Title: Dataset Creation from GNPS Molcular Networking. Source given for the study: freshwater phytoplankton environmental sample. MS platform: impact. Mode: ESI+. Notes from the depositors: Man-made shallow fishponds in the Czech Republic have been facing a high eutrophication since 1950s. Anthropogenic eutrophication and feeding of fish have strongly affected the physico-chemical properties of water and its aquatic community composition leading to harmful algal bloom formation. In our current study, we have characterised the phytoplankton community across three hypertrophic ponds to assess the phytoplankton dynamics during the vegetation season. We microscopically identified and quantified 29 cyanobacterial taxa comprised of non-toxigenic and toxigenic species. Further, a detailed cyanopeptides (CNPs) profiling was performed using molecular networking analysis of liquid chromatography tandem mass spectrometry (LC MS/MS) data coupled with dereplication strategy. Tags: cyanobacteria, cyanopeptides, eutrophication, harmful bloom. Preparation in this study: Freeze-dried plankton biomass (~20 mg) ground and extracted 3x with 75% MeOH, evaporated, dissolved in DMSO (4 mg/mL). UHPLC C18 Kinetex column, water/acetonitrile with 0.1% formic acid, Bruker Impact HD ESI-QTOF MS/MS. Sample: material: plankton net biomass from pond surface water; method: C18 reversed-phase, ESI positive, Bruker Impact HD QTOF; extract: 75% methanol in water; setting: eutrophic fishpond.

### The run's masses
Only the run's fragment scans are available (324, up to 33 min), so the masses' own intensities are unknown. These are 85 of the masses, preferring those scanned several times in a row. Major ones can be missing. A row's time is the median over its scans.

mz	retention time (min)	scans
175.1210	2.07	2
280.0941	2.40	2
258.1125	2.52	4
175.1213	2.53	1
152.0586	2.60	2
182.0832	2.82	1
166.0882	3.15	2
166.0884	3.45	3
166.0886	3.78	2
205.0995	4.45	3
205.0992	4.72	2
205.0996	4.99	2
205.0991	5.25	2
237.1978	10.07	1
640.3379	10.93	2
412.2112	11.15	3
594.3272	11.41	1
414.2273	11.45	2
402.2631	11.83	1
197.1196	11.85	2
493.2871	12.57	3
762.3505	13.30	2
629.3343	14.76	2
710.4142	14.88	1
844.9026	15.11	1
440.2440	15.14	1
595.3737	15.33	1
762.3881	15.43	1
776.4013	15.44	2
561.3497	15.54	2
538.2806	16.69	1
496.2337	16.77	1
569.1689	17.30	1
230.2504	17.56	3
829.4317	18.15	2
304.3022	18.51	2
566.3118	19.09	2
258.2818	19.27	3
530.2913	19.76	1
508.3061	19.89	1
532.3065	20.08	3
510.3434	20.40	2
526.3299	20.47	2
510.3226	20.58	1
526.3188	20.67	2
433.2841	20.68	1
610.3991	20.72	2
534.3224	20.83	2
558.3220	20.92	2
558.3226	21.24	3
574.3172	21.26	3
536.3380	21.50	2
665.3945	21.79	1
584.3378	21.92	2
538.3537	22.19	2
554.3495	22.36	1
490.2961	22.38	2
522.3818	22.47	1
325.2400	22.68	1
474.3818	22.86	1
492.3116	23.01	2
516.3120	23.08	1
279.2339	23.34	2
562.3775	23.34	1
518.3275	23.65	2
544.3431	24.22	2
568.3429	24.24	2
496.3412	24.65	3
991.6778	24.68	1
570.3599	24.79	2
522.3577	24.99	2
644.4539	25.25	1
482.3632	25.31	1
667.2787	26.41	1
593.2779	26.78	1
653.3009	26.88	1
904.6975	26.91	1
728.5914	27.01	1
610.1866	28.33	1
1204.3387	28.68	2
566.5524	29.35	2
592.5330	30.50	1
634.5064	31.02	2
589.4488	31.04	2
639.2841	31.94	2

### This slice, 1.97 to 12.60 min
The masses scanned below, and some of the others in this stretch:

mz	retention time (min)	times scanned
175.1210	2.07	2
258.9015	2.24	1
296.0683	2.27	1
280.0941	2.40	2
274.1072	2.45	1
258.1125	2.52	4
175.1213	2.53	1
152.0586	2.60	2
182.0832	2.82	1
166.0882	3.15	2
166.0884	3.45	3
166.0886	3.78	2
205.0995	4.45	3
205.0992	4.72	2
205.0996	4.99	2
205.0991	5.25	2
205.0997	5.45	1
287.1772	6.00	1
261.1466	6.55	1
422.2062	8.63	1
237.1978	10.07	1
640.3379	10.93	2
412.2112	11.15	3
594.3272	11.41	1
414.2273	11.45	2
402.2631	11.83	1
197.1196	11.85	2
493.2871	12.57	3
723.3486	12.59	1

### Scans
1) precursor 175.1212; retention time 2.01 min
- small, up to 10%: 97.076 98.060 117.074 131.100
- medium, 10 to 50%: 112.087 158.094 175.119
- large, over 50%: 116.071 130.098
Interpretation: [M+H]+ of C6H14N4O2, probably Arginine, NC(N)=NCCCC(N)C(=O)O. Estimated probability 0.90.
Possible structures for C6H14N4O2 [M+H]+ (probability): Arginine, NC(N)=NCCCC(N)C(=O)O, p=0.90 | not listed, p=0.10
Annotated peaks: 175.119 C6H15N4O2+ precursor | 130.098 C5H12N3O+ | 116.071 C5H10NO2+ | 112.087 C5H10N3+ | 98.060 C5H8NO+ | 97.076 C5H9N2+

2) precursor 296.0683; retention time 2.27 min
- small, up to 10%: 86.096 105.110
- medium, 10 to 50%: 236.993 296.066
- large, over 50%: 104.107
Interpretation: [M+K]+ of C8H20NO6P: Glycero-3-phosphocholine, C[N+](C)(C)CCOP(=O)([O-])OCC(O)CO. Estimated probability 0.95.
Possible structures for C8H20NO6P [M+K]+ (probability): Glycero-3-phosphocholine, C[N+](C)(C)CCOP(=O)([O-])OCC(O)CO, p=0.95 | not listed, p=0.05
Annotated peaks: 296.066 C8H20KNO6P+ precursor | 236.993 C5H11KO6P+ | 104.107 C5H14NO+ choline | 86.096 C5H12N+

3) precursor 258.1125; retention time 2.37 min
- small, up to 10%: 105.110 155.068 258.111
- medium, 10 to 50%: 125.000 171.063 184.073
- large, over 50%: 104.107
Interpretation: Ion formula C8H21NO6P+; adduct and structure open. Estimated probability 0.95.
Annotated peaks: 258.111 C8H21NO6P+ precursor | 184.073 C5H15NO4P+ | 125.000 C2H6O4P+ | 104.107 C5H14NO+

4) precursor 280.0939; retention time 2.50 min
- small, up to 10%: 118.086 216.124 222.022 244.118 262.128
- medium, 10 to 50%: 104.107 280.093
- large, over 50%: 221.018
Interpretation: [M+Na]+ of C8H20NO6P: Glycero-3-phosphocholine, C[N+](C)(C)CCOP(=O)([O-])OCC(O)CO. Estimated probability 0.93. Likely class: Glycerophospholipids.
Possible structures for C8H20NO6P [M+Na]+ (probability): Glycero-3-phosphocholine, C[N+](C)(C)CCOP(=O)([O-])OCC(O)CO, p=0.93 | not listed, p=0.07
Annotated peaks: 280.093 C8H20NNaO6P+ precursor | 221.018 C5H11NaO6P+ | 118.086 C5H12NO2+ | 104.107 C5H14NO+ choline

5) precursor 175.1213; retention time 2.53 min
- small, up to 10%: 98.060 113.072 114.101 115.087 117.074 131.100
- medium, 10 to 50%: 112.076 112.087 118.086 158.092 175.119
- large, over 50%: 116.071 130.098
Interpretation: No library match. No confident formula. Precursor loses CH3NO to 130.098. Fragments with one fitting formula: 118.086 C5H12NO2+, 116.071 C5H10NO2+.

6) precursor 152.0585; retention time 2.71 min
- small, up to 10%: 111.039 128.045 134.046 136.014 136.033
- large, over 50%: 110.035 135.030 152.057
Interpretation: Ion formula C5H6N5O+; adduct and structure open. Estimated probability 1.00.
Annotated peaks: 152.057 C5H6N5O+ precursor | 135.030 C5H3N4O+ | 134.046 C5H4N5+ | 110.035 C4H4N3O+

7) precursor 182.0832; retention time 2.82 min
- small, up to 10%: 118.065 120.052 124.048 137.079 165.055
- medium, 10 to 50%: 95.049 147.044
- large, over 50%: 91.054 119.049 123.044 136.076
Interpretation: [M+H]+ of C9H11NO3: Tyrosine, NC(Cc1ccc(O)cc1)C(=O)O. Estimated probability 0.91. Likely class: Carboxylic acids and derivatives.
Possible structures for C9H11NO3 [M+H]+ (probability): Tyrosine, NC(Cc1ccc(O)cc1)C(=O)O, p=0.91 | not listed, p=0.09
Annotated peaks: 165.055 C9H9O3+ | 147.044 C9H7O2+ | 136.076 C8H10NO+ tyrosine immonium | 123.044 C7H7O2+ | 119.049 C8H7O+ | 118.065 C8H8N+ | 95.049 C6H7O+ | 91.054 C7H7+ benzyl/tropylium

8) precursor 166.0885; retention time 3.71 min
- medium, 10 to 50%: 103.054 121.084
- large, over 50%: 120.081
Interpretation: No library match. No confident formula. Precursor loses CH2O2 to 120.081. Fragments with one fitting formula: 120.081 C8H10N+. Often a marker: 120.081 (phenylalanine immonium); isomers are possible.

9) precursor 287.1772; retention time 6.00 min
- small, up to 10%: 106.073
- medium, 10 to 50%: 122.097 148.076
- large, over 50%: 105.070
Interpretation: Ion formula C17H23N2O2+; adduct and structure open. Estimated probability 0.99.
Annotated peaks: 148.076 C9H10NO+ | 122.097 C8H12N+ | 105.070 C8H9+

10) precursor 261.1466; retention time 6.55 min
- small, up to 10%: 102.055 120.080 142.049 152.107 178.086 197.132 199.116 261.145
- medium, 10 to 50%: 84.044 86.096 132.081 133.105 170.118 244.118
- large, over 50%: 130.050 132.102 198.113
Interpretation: Tentatively gamma-Glutamylleucine, CC(C)CC(NC(=O)CCC(N)C(=O)O)C(=O)O or a related isomer (C11H20N2O5, [M+H]+). Estimated probability 0.54. Likely class: Carboxylic acids and derivatives.
Annotated peaks: 261.145 C11H21N2O5+ precursor | 244.118 C11H18NO5+ | 198.113 C10H16NO3+ | 178.086 C10H12NO2+ | 170.118 C9H16NO2+ | 152.107 C9H14NO+ | 142.049 C6H8NO3+ | 132.102 C6H14NO2+ | 132.081 C9H10N+ | 130.050 C5H8NO3+ | 120.080 C8H10N+ | 102.055 C4H8NO2+ | 86.096 C5H12N+ | 84.044 C4H6NO+

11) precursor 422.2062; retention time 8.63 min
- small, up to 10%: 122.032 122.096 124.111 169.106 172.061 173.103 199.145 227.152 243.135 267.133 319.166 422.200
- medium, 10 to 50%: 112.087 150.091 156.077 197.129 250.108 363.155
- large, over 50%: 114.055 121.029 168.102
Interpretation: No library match. Formula candidates: C19H28N5O6+, score 0.17. Fragments with one fitting formula: 173.103 C6H13N4O2+, 168.102 C9H14NO2+, 156.077 C6H10N3O2+, 150.091 C9H12NO+, 122.096 C8H12N+, 114.055 C5H8NO2+, 112.087 C5H10N3+.

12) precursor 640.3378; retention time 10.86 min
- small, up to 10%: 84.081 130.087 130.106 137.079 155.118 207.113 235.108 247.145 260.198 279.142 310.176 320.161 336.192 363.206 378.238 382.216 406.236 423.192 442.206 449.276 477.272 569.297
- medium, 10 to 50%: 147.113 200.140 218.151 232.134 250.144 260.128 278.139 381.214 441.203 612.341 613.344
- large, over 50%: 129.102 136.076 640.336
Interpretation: C33H46N5O8+; most likely C33H45N5O8 as [M+H]+. No structure assigned. Estimated probability 1.00.
Possible structures for C33H45N5O8 [M+H]+ (probability): CC(C)CC1OC(=O)C(CCCCN)NC(=O)C(C)NC(=O)C(Cc2ccc(O)cc2)NC(=O)C(Cc2ccc(O)cc2)NC1=O (in silico), p=0.23 | not listed, p=0.77
Annotated peaks: 640.336 C33H46N5O8+ precursor | 612.341 C32H46N5O7+ | 569.297 C30H41N4O7+ | 449.276 C23H37N4O5+ | 441.203 C24H29N2O6+ | 423.192 C24H27N2O5+ | 381.214 C18H29N4O5+ | 378.238 C20H32N3O4+ | 336.192 C17H26N3O4+ | 320.161 C16H22N3O4+ | 310.176 C15H24N3O4+ | 260.198 C12H26N3O3+ | 260.128 C15H18NO3+ | 250.144 C14H20NO3+ | 247.145 C14H19N2O2+ | 235.108 C12H15N2O3+ | 232.134 C14H18NO2+ | 218.151 C9H20N3O3+ | 207.113 C11H15N2O2+ | 200.140 C9H18N3O2+ | 155.118 C8H15N2O+ | 147.113 C6H15N2O2+ | 136.076 C8H10NO+ | 129.102 C6H13N2O+ | 84.081 C5H10N+

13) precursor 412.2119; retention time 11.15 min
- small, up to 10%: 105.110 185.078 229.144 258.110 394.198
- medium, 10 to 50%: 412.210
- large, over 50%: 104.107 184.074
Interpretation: Tentatively the lipid LPC 9:1;O (C17H34NO8P, [M+H]+). Estimated probability 0.51.
Annotated peaks: 412.210 C17H35NO8P+ precursor | 394.198 C17H33NO7P+ | 258.110 C8H21NO6P+ | 229.144 C12H21O4+ | 184.074 C5H15NO4P+ | 104.107 C5H14NO+

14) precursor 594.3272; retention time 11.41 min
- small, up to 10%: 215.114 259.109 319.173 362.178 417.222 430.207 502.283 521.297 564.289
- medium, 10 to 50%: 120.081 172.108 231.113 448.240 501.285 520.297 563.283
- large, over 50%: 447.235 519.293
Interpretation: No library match. No confident formula. Precursor loses C2H5NO2 to 519.293. Fragments with one fitting formula: 172.108 C7H14N3O2+, 120.081 C8H10N+.

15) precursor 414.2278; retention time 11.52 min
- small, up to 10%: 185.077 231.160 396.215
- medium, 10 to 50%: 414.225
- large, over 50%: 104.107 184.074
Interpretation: Tentatively the lipid LPC 9:0;O (C17H36NO8P, [M+H]+). Estimated probability 0.85.
Annotated peaks: 414.225 C17H37NO8P+ precursor | 396.215 C17H35NO7P+ | 231.160 C12H23O4+ | 184.074 C5H15NO4P+ | 104.107 C5H14NO+

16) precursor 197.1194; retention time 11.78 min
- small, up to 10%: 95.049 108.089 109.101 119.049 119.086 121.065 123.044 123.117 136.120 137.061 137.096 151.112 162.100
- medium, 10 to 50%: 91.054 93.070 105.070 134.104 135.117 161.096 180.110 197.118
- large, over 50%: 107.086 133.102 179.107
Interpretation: [M+H]+ of C11H16O3, probably Loliolide, CC1(C)CC(O)CC2(C)OC(=O)C=C12. Estimated probability 0.84.
Possible structures for C11H16O3 [M+H]+ (probability): Loliolide, CC1(C)CC(O)CC2(C)OC(=O)C=C12, p=0.84 | not listed, p=0.16
Annotated peaks: 197.118 C11H17O3+ precursor | 179.107 C11H15O2+ | 161.096 C11H13O+ | 151.112 C10H15O+ | 137.096 C9H13O+ | 137.061 C8H9O2+ | 135.117 C10H15+ | 133.102 C10H13+ | 123.117 C9H15+ | 123.044 C7H7O2+ | 121.065 C8H9O+ | 119.086 C9H11+ | 119.049 C8H7O+ | 109.101 C8H13+ | 107.086 C8H11+ | 105.070 C8H9+ | 95.049 C6H7O+ | 93.070 C7H9+ | 91.054 C7H7+

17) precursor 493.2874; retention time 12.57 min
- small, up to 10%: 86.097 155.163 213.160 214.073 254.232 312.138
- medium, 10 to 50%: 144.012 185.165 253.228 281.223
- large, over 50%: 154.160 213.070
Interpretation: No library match. Formula candidates: C25H41N4O4S+, score 0.10. Fragments with one fitting formula: 154.160 C10H20N+.

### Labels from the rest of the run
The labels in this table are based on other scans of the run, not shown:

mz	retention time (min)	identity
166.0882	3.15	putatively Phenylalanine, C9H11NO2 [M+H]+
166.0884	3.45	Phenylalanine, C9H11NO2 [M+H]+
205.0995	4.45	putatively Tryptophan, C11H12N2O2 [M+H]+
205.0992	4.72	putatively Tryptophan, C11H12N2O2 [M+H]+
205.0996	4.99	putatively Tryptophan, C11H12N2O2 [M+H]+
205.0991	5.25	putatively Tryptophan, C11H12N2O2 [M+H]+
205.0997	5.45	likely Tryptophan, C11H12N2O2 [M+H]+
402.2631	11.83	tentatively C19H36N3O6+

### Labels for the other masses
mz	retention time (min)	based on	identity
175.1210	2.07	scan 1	likely Arginine, C6H14N4O2 [M+H]+
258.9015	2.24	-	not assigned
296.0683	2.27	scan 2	Glycero-3-phosphocholine, C8H20NO6P [M+K]+
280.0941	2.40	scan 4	Glycero-3-phosphocholine, C8H20NO6P [M+Na]+
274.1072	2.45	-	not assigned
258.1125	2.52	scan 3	C8H21NO6P+
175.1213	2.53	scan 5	not assigned
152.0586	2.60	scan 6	C5H6N5O+
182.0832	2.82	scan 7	Tyrosine, C9H11NO3 [M+H]+
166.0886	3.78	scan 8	not assigned
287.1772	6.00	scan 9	C17H23N2O2+
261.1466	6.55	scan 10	tentatively gamma-Glutamylleucine or an isomer, C11H20N2O5 [M+H]+
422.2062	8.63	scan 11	not assigned
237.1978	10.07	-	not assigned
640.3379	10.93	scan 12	probably C33H45N5O8 [M+H]+
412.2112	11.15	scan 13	tentatively LPC 9:1;O, C17H34NO8P [M+H]+
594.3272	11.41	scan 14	not assigned
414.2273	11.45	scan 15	tentatively LPC 9:0;O, C17H36NO8P [M+H]+
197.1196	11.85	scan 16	likely Loliolide, C11H16O3 [M+H]+
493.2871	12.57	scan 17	not assigned
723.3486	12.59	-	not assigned